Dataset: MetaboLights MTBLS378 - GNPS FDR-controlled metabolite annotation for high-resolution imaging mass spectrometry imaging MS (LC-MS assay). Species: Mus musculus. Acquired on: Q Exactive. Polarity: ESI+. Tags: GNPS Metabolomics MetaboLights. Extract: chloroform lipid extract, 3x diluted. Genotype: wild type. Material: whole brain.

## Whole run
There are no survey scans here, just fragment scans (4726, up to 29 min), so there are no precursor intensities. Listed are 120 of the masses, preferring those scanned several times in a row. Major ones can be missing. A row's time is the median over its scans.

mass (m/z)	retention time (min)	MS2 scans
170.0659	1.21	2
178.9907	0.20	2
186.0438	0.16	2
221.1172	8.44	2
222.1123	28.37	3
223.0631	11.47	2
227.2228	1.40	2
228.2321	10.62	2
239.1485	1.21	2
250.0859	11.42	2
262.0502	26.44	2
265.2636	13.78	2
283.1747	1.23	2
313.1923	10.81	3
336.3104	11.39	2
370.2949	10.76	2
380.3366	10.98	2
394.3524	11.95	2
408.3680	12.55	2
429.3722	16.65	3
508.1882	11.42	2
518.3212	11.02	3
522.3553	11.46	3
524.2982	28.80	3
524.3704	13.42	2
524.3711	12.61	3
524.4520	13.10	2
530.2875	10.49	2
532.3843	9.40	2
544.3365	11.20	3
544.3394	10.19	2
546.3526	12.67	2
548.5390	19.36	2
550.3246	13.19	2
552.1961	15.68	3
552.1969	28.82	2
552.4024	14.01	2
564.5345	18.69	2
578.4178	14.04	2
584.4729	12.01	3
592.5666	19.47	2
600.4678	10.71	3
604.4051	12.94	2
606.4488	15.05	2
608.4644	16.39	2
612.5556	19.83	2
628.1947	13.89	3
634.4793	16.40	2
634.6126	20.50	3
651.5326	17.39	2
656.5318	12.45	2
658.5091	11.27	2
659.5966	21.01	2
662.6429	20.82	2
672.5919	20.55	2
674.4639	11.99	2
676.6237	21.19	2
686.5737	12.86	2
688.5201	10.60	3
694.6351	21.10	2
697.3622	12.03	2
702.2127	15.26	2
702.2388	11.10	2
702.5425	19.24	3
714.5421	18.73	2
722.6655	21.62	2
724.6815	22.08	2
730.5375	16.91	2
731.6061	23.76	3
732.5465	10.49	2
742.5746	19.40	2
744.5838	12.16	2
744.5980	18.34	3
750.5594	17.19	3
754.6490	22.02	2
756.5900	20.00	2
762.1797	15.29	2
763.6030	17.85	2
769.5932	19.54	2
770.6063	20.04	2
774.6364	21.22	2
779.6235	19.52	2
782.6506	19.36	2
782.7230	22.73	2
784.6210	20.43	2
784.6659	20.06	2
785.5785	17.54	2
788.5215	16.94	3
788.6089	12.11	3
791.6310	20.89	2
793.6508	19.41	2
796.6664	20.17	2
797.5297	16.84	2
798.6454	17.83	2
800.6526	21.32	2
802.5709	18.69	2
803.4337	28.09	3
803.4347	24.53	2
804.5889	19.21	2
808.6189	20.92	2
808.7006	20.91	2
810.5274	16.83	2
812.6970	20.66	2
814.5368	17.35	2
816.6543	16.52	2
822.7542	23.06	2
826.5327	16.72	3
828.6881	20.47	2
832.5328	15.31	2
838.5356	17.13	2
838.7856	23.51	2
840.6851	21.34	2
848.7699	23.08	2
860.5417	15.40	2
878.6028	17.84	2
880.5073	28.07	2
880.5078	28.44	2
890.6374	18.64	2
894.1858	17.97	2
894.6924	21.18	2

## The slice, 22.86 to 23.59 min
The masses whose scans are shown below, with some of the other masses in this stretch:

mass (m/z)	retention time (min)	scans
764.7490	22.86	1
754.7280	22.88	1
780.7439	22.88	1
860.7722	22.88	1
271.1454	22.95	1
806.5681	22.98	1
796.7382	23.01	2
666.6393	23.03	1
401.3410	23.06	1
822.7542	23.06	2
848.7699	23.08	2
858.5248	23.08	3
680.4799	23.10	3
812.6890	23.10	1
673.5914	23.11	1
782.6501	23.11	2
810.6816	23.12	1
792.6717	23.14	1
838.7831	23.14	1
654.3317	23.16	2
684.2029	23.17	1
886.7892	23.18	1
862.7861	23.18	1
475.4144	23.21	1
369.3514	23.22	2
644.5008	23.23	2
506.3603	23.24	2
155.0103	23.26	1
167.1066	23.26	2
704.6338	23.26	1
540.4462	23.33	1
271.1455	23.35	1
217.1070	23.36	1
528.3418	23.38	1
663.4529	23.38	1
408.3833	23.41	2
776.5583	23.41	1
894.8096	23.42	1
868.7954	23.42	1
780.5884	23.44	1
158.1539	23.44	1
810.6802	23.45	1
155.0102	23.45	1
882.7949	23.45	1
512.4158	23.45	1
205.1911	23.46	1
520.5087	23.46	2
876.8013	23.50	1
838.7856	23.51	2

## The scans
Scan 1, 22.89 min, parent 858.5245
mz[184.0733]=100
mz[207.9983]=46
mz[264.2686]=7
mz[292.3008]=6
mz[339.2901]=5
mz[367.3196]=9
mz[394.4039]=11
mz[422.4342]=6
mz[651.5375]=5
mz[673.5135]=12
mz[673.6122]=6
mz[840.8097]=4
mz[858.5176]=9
The ion is C46H78NNaO10P+. Likely class: Glycerophospholipids.
Peak assignments:
858.5176 C46H78NNaO10P+ precursor
651.5375 C43H71O4+
422.4342 C28H56NO+
394.4039 C26H52NO+
339.2901 C21H39O3+
292.3008 C20H38N+
264.2686 C18H34N+
207.9983 C3H8NNaO6P+

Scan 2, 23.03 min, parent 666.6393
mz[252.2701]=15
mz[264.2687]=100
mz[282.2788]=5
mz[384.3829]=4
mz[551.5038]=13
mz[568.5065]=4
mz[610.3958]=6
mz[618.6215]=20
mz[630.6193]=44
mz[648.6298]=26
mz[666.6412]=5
Likely formula C42H83NO4 ([M+H]+, ion C42H84NO4+). Likely class: Sphingolipids.
Peak assignments:
666.6412 C42H84NO4+ precursor
648.6298 C42H82NO3+ (H2O lost)
630.6193 C42H80NO2+ (2 H2O lost)
551.5038 C35H67O4+ (C7H17N lost)
384.3829 C24H50NO2+
282.2788 C18H36NO+
264.2687 C18H34N+

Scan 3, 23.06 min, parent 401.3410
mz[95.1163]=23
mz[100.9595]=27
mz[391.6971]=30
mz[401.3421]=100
Tentative composition C27H45O2+.

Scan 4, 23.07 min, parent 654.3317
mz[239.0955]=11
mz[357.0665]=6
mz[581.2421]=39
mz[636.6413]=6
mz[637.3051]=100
Tentatively CC(C)(C)c1ccc(OP2(=O)OCC3(CO2)COP(=O)(Oc2ccc(C(C)(C)C)cc2C(C)(C)C)OC3)c(C(C)(C)C)c1 (C33H50O8P2, [M+NH4]+). This scan alone may not settle the call.
Peak assignments:
637.3051 C33H51O8P2+ (NH3 lost)
581.2421 C29H43O8P2+ (C4H11N lost)
239.0955 C9H21O3P2+
Structure candidates for C33H50O8P2 [M+NH4]+, most likely first:
58% CC(C)(C)c1ccc(OP2(=O)OCC3(CO2)COP(=O)(Oc2ccc(C(C)(C)C)cc2C(C)(C)C)OC3)c(C(C)(C)C)c1
42% not listed

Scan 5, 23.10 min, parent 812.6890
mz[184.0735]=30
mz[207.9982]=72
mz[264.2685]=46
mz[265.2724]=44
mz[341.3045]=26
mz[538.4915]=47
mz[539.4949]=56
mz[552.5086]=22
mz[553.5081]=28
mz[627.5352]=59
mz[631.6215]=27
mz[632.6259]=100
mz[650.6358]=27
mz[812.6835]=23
The ion is C48H92NO8+. The selected precursor is its M+2 isotope peak.

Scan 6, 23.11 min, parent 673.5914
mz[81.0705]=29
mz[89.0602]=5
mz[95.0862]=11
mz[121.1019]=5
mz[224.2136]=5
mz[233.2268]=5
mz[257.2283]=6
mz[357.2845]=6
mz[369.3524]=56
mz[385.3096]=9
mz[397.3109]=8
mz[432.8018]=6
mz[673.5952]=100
Likely formula C47H76O2 ([M+H]+, ion C47H77O2+). Likely class: Steroids and steroid derivatives.
Peak assignments:
673.5952 C47H77O2+ precursor
397.3109 C27H41O2+
385.3096 C26H41O2+
369.3524 C27H45+
233.2268 C17H29+
121.1019 C9H13+
95.0862 C7H11+
81.0705 C6H9+

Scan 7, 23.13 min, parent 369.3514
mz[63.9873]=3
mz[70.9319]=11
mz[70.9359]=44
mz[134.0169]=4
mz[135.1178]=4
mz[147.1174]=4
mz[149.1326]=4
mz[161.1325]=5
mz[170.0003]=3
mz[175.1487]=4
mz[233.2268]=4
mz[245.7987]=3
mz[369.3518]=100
Tentative composition C27H45+. May be an in-source fragment.

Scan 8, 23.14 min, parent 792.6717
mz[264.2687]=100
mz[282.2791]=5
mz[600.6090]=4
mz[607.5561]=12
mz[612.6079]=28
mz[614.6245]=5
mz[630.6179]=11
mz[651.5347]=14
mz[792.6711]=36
Probably HexCer 42:2;O2, C48H91NO8, as [M+H-H2O]+.
Peak assignments:
792.6711 C48H90NO7+ precursor
630.6179 C42H80NO2+ (C6H10O5 lost)
614.6245 C42H80NO+ (C6H10O6 lost)
612.6079 C42H78NO+ (C6H12O6 lost)
600.6090 C41H78NO+ (C7H12O6 lost)
282.2791 C18H36NO+
264.2687 C18H34N+

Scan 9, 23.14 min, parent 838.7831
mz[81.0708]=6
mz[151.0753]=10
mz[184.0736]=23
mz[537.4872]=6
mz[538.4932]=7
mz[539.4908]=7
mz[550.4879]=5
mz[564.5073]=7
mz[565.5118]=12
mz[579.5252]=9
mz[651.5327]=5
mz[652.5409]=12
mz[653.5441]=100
Tentative composition C52H104NO6+. Much of the strong signal is not assigned to this ion.

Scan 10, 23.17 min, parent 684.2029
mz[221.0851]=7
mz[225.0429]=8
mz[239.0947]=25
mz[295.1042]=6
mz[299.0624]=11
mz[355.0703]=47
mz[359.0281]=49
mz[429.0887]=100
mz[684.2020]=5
Reads as siloxane background ion.

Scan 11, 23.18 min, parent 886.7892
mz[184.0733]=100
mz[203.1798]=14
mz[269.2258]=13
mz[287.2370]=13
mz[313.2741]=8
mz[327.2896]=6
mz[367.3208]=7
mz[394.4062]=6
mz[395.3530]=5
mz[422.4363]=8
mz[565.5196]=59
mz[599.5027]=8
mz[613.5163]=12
Lipid: TG 53:4 (C56H100O6, [M+NH4]+).
Peak assignments:
613.5163 C40H69O4+
599.5027 C39H67O4+
565.5196 C36H69O4+
422.4363 C28H56NO+
395.3530 C25H47O3+
367.3208 C23H43O3+
327.2896 C20H39O3+
313.2741 C19H37O3+
287.2370 C20H31O+
269.2258 C20H29+
203.1798 C15H23+

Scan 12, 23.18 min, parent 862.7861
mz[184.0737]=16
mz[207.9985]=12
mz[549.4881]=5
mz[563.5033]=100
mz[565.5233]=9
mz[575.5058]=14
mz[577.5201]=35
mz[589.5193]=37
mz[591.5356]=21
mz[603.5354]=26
[M+NH4]+ of TG 51:2, C54H100O6 (rule-based lipid annotation). Sum composition; the individual chains are not resolved.
Peak assignments:
603.5354 C39H71O4+
591.5356 C38H71O4+
589.5193 C38H69O4+
577.5201 C37H69O4+
575.5058 C37H67O4+
563.5033 C36H67O4+
549.4881 C35H65O4+

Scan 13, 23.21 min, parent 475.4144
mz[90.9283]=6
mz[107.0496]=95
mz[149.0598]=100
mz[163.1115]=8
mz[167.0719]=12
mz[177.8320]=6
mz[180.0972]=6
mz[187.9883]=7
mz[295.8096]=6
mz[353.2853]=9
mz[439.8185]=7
Tentatively octadecyl 3-(3-tert-butyl-4-hydroxyphenyl)propanoate, CCCCCCCCCCCCCCCCCCOC(=O)CCc1ccc(O)c(C(C)(C)C)c1 or a related isomer (C31H54O3, [M+H]+). Likely class: Fatty Acyls.
Peak assignments:
163.1115 C11H15O+
149.0598 C9H9O2+
107.0496 C7H7O+

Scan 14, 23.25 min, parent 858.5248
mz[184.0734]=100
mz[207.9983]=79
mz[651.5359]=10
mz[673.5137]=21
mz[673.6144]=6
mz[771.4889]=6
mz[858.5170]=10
The ion is C46H78NNaO10P+. Likely class: Glycerophospholipids.
Peak assignments:
858.5170 C46H78NNaO10P+ precursor
651.5359 C43H71O4+
207.9983 C3H8NNaO6P+

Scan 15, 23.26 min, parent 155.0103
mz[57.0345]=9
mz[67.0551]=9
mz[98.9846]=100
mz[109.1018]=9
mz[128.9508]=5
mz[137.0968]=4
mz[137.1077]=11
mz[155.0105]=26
Tentative composition C3H8O5P+. The call may need more than this one scan.
Peak assignments:
155.0105 C3H8O5P+ precursor
98.9846 H4O4P+ (C3H4O lost)
57.0345 C3H5O+ (H3PO4 lost)
Structure candidates for C3H9O6P [M+H-H2O]+, most likely first:
28% Glycerol 3-phosphate, O=P(O)(O)OCC(O)CO
72% not listed

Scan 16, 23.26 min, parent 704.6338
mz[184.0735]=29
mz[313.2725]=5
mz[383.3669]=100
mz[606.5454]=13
Likely formula C48H78O2 ([M+NH4]+, ion C48H82NO2+).
Peak assignments:
383.3669 C28H47+
Structure candidates for C48H78O2 [M+NH4]+, most likely first:
18% CCCCCC=CCC=CCC=CCCCCCCC(=O)OC1CCC2(C)C(=CCC3C2CCC2(C)C(C(C)C=CC(C)C(C)C)CCC32)C1
82% not listed

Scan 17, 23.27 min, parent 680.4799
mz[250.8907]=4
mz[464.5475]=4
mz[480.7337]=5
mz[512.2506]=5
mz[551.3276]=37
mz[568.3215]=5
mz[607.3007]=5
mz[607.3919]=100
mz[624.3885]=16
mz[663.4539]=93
Tentatively Tris(2,4-di-tert-butylphenyl)phosphate, CC(C)(C)c1ccc(OP(=O)(Oc2ccc(C(C)(C)C)cc2C(C)(C)C)Oc2ccc(C(C)(C)C)cc2C(C)(C)C)c(C(C)(C)C)c1 (C42H63O4P, [M+NH4]+). This scan alone may not settle the call.
Peak assignments:
663.4539 C42H64O4P+ (NH3 lost)
607.3919 C38H56O4P+ (C4H11N lost)
551.3276 C34H48O4P+ (C8H19N lost)
Structure candidates for C42H63O4P [M+NH4]+, most likely first:
66% Tris(2,4-di-tert-butylphenyl)phosphate, CC(C)(C)c1ccc(OP(=O)(Oc2ccc(C(C)(C)C)cc2C(C)(C)C)Oc2ccc(C(C)(C)C)cc2C(C)(C)C)c(C(C)(C)C)c1
34% not listed

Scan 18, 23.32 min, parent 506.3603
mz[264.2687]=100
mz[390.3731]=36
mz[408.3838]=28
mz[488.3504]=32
Probably CerP 26:1;O2, C26H52NO6P, as [M+H]+.
Peak assignments:
488.3504 C26H51NO5P+ (H2O lost)
408.3838 C26H50NO2+ (H3PO4 lost)
264.2687 C18H34N+

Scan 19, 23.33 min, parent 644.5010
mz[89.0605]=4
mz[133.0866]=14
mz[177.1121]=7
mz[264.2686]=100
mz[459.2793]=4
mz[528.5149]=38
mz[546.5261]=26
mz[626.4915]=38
Tentatively the lipid CerP 36:2;O2 (C36H70NO6P, [M+H]+).
Peak assignments:
626.4915 C36H69NO5P+ (H2O lost)
546.5261 C36H68NO2+ (H3PO4 lost)
264.2686 C18H34N+

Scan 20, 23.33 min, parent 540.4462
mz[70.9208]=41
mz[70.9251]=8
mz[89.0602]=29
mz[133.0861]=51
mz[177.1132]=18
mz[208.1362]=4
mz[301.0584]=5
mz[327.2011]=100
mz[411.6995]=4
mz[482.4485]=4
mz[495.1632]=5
Tentatively CCCCCCCCCCCCCCOCCOCCOCCOCCOCCOCCOCCO or a related isomer (C28H58O8, [M+NH4]+). Likely class: Organooxygen compounds. This scan alone may not settle the call.
Peak assignments:
327.2011 C14H31O8+

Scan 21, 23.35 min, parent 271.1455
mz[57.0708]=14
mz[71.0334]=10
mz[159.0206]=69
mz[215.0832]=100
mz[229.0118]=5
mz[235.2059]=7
Likely formula C14H23O3P ([M+H]+, ion C14H24O3P+). Likely class: Benzene and substituted derivatives.
Peak assignments:
215.0832 C10H16O3P+ (C4H8 lost)
159.0206 C6H8O3P+ (C8H16 lost)
57.0708 C4H9+
Structure candidates for C14H23O3P [M+H]+, most likely first:
19% (2,4-ditert-butylphenyl) dihydrogen phosphite, CC(C)(C)c1ccc(OP(O)O)c(C(C)(C)C)c1
81% not listed

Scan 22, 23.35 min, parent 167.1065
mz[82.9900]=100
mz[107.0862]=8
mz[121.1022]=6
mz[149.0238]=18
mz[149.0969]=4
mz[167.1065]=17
Tentative composition C10H15O2+. The call may need more than this one scan. Much of the strong signal is not assigned to this ion.

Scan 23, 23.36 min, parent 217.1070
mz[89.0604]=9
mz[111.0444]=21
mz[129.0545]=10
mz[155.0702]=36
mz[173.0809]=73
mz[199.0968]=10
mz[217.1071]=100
Tentatively Lactone G (AA-DEG), O=C1CCCCC(=O)OCCOCCO1 (C10H16O5, [M+H]+). This scan alone may not settle the call.
Peak assignments:
217.1071 C10H17O5+ precursor
199.0968 C10H15O4+ (H2O lost)
173.0809 C8H13O4+ (C2H4O lost)
155.0702 C8H11O3+ (C2H6O2 lost)
129.0545 C6H9O3+ (C4H8O2 lost)
111.0444 C6H7O2+ (C4H10O3 lost)
89.0604 C4H9O2+ (C6H8O3 lost)
Structure candidates for C10H16O5 [M+H]+, most likely first:
58% Lactone G (AA-DEG), O=C1CCCCC(=O)OCCOCCO1
42% not listed

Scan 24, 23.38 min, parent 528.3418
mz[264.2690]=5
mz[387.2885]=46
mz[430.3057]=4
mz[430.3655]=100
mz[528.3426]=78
Probably CerP 26:1;O2, C26H52NO6P, as [M+Na]+. This scan alone may not settle the call.
Peak assignments:
528.3426 C26H52NNaO6P+ precursor
430.3655 C26H49NNaO2+ (H3PO4 lost)
430.3057 C21H46NNaO4P+ (C5H6O2 lost)
264.2690 C18H34N+

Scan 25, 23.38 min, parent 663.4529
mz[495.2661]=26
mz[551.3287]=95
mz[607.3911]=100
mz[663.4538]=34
Likely Tris(2,4-di-tert-butylphenyl)phosphate, CC(C)(C)c1ccc(OP(=O)(Oc2ccc(C(C)(C)C)cc2C(C)(C)C)Oc2ccc(C(C)(C)C)cc2C(C)(C)C)c(C(C)(C)C)c1 (C42H63O4P, [M+H]+). Likely class: Organic phosphoric acids and derivatives.
Peak assignments:
663.4538 C42H64O4P+ precursor
607.3911 C38H56O4P+ (C4H8 lost)
551.3287 C34H48O4P+ (C8H16 lost)
495.2661 C30H40O4P+ (C12H24 lost)
Structure candidates for C42H63O4P [M+H]+, most likely first:
78% Tris(2,4-di-tert-butylphenyl)phosphate, CC(C)(C)c1ccc(OP(=O)(Oc2ccc(C(C)(C)C)cc2C(C)(C)C)Oc2ccc(C(C)(C)C)cc2C(C)(C)C)c(C(C)(C)C)c1
22% not listed

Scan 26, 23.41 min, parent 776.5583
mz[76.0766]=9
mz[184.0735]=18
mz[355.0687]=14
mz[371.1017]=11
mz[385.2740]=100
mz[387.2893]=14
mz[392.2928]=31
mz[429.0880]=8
The ion is C45H79NO7P+. Likely class: Glycerophospholipids.
Peak assignments:
392.2928 C20H43NO4P+
387.2893 C25H39O3+
385.2740 C25H37O3+
76.0766 C3H10NO+

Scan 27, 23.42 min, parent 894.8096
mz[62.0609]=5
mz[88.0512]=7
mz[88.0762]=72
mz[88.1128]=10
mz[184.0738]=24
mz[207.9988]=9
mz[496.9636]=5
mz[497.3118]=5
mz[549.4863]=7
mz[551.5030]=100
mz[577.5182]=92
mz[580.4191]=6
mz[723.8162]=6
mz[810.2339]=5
By mass alone: 88.1128 C5H14N+, 88.0762 C4H10NO+.

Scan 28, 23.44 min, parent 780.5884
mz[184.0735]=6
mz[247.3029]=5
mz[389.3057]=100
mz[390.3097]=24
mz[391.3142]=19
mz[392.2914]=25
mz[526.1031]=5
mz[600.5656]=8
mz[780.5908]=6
The ion is C45H83NO7P+. Likely class: Glycerophospholipids.
Peak assignments:
780.5908 C45H83NO7P+ precursor
392.2914 C20H43NO4P+
389.3057 C25H41O3+

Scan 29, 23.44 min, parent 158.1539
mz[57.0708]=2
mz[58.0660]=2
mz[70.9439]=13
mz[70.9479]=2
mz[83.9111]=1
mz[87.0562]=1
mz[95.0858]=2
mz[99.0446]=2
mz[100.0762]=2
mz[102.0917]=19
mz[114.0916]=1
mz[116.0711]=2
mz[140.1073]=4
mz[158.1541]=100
Likely formula C9H19NO ([M+H]+, ion C9H20NO+).
Peak assignments:
158.1541 C9H20NO+ precursor
114.0916 C6H12NO+ (C3H8 lost)
102.0917 C5H12NO+ (C4H8 lost)
100.0762 C5H10NO+ (C4H10 lost)
95.0858 C7H11+
58.0660 C3H8N+ (C6H12O lost)
57.0708 C4H9+ (C5H11NO lost)

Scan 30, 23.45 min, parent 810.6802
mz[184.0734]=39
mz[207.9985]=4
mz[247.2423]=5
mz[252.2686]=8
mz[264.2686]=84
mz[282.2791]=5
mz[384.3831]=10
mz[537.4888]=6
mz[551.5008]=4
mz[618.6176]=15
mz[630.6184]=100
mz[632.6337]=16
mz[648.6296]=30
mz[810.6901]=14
Fragments are those of a hexosylceramide. Mass fits HexCer 18:1;O2/24:1, C48H91NO8, as [M+H]+.
Peak assignments:
810.6901 C48H92NO8+ precursor
648.6296 C42H82NO3+ (C6H10O5 lost)
632.6337 C42H82NO2+ (C6H10O6 lost)
630.6184 C42H80NO2+ (C6H12O6 lost)
618.6176 C41H80NO2+ (C7H12O6 lost)
537.4888 C34H65O4+
384.3831 C24H50NO2+
282.2791 C18H36NO+
264.2686 C18H34N+
252.2686 C17H34N+
247.2423 C18H31+

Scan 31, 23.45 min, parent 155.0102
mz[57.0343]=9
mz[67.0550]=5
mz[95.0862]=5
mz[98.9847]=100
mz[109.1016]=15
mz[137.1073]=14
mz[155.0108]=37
The ion is C3H8O5P+.
Peak assignments:
155.0108 C3H8O5P+ precursor
98.9847 H4O4P+ (C3H4O lost)
57.0343 C3H5O+ (H3PO4 lost)

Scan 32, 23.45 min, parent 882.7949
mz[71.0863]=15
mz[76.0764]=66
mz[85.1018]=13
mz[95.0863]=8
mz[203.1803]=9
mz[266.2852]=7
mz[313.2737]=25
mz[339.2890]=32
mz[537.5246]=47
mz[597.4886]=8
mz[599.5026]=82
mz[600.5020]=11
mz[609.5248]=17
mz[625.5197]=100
The ion is C57H104NO5+. Likely class: Glycerolipids.
Peak assignments:
625.5197 C41H69O4+
609.5248 C41H69O3+
599.5026 C39H67O4+
597.4886 C39H65O4+
537.5246 C35H69O3+
339.2890 C21H39O3+
313.2737 C19H37O3+
266.2852 C18H36N+
203.1803 C15H23+
95.0863 C7H11+
85.1018 C6H13+
71.0863 C5H11+

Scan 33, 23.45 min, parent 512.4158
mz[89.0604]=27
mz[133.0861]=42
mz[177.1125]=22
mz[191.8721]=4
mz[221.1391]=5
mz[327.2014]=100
Likely formula C26H54O8 ([M+NH4]+, ion C26H58NO8+). Likely class: Organooxygen compounds.
Peak assignments:
327.2014 C14H31O8+ (C12H27N lost)
221.1391 C10H21O5+
177.1125 C8H17O4+
133.0861 C6H13O3+
89.0604 C4H9O2+
Structure candidates for C26H54O8 [M+NH4]+, most likely first:
18% Dodecylheptaglycol, CCCCCCCCCCCCOCCOCCOCCOCCOCCOCCOCCO
7% CCCCCCCCCCC(C)OCCOCCOCCOCCOCCOCCOCCO (in silico)
6% CCCCCCCC(CCCC)OCCOCCOCCOCCOCCOCCOCCO
69% not listed

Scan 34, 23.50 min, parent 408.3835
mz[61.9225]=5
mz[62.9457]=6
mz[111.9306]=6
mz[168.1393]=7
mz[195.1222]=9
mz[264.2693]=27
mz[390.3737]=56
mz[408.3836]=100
Formula candidates: C26H50NO2+, score 0.95. Top candidate: [M+H]+ of C26H49NO2. If C26H50NO2+: assigned ions: 390.3737 C26H48NO+, 264.2693 C18H34N+. Neutral losses: H2O to 390.3737.

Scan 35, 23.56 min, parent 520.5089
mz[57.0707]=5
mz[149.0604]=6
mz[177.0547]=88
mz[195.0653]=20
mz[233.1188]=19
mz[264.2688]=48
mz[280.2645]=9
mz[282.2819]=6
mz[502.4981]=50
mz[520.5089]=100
[M+H-H2O]+ of Cer 18:1;O2/16:0, C34H67NO3 (rule-based lipid annotation). Double-bond positions are not determined.
Peak assignments:
520.5089 C34H66NO2+ precursor
502.4981 C34H64NO+ (H2O lost)
280.2645 C18H34NO+
264.2688 C18H34N+
57.0707 C4H9+

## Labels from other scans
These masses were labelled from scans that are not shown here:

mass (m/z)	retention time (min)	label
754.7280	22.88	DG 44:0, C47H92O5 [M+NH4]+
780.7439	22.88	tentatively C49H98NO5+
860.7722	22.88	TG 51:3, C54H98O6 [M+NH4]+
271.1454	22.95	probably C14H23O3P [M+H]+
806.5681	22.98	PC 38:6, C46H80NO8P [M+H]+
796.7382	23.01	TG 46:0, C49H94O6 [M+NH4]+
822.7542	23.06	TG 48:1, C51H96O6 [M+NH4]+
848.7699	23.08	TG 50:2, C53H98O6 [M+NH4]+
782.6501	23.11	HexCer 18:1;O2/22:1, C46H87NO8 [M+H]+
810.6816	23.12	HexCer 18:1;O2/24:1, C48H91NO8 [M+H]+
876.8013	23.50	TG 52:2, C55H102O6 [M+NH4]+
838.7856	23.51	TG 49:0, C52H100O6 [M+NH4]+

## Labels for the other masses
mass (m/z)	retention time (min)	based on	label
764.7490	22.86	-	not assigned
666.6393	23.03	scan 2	probably C42H83NO4 [M+H]+
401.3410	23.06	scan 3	tentatively C27H45O2+
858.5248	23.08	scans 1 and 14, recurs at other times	C46H78NNaO10P+ (perhaps background, or a peak's tail)
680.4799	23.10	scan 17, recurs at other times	tentatively Tris(2,4-di-tert-butylphenyl)phosphate, C42H63O4P [M+NH4]+, usually a lab contaminant (perhaps background, or a peak's tail)
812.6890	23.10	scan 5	perhaps an isotope peak of C48H92NO8+
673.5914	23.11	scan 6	probably C47H76O2 [M+H]+
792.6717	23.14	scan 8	likely HexCer 42:2;O2, C48H91NO8 [M+H-H2O]+
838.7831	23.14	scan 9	tentatively C52H104NO6+ (the spectrum may be mixed)
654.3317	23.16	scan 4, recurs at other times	tentatively CC(C)(C)c1ccc(OP2(=O)OCC3(CO2)COP(=O)(Oc2ccc(C(C)(C)C)cc2C(C)(C)C)OC3)c(C(C)(C)C)c1, C33H50O8P2 [M+NH4]+, usually a lab contaminant (perhaps background, or a peak's tail)
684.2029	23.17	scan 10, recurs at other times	probably a siloxane background ion (perhaps background, or a peak's tail)
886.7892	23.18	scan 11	TG 53:4, C56H100O6 [M+NH4]+
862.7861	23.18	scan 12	TG 51:2, C54H100O6 [M+NH4]+
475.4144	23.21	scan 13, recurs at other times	tentatively octadecyl 3-(3-tert-butyl-4-hydroxyphenyl)propanoate or an isomer, C31H54O3 [M+H]+, usually a lab contaminant (perhaps background, or a peak's tail)
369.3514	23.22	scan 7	tentatively C27H45+
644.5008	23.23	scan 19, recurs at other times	tentatively CerP 36:2;O2, C36H70NO6P [M+H]+ (perhaps background, or a peak's tail)
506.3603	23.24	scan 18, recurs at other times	likely CerP 26:1;O2, C26H52NO6P [M+H]+, often an added standard (perhaps background, or a peak's tail)
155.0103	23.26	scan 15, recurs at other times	tentatively C3H8O5P+ (perhaps background, or a peak's tail)
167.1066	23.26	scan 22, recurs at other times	tentatively C10H15O2+ (the spectrum may be mixed) (perhaps background, or a peak's tail)
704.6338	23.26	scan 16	probably C48H78O2 [M+NH4]+
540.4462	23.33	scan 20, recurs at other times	tentatively CCCCCCCCCCCCCCOCCOCCOCCOCCOCCOCCOCCO or an isomer, C28H58O8 [M+NH4]+, usually a lab contaminant (perhaps background, or a peak's tail)
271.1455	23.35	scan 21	probably C14H23O3P [M+H]+
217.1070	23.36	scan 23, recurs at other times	tentatively Lactone G (AA-DEG), C10H16O5 [M+H]+, usually a lab contaminant (perhaps background, or a peak's tail)
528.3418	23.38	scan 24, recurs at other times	likely CerP 26:1;O2, C26H52NO6P [M+Na]+ (perhaps background, or a peak's tail)
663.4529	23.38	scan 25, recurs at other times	likely Tris(2,4-di-tert-butylphenyl)phosphate, C42H63O4P [M+H]+, usually a lab contaminant (perhaps background, or a peak's tail)
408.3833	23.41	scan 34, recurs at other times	not assigned (perhaps background, or a peak's tail)
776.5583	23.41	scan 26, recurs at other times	C45H79NO7P+ (perhaps background, or a peak's tail)
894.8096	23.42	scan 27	not assigned
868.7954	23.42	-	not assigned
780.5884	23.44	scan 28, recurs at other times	C45H83NO7P+ (perhaps background, or a peak's tail)
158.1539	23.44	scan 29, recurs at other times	probably C9H19NO [M+H]+ (perhaps background, or a peak's tail)
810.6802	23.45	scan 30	HexCer 18:1;O2/24:1, C48H91NO8 [M+H]+
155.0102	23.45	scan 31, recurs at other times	C3H8O5P+ (perhaps background, or a peak's tail)
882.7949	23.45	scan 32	C57H104NO5+
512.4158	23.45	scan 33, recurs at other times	probably C26H54O8 [M+NH4]+ (perhaps background, or a peak's tail)
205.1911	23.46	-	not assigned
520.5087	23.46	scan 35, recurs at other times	Cer 18:1;O2/16:0, C34H67NO3 [M+H-H2O]+ (perhaps background, or a peak's tail)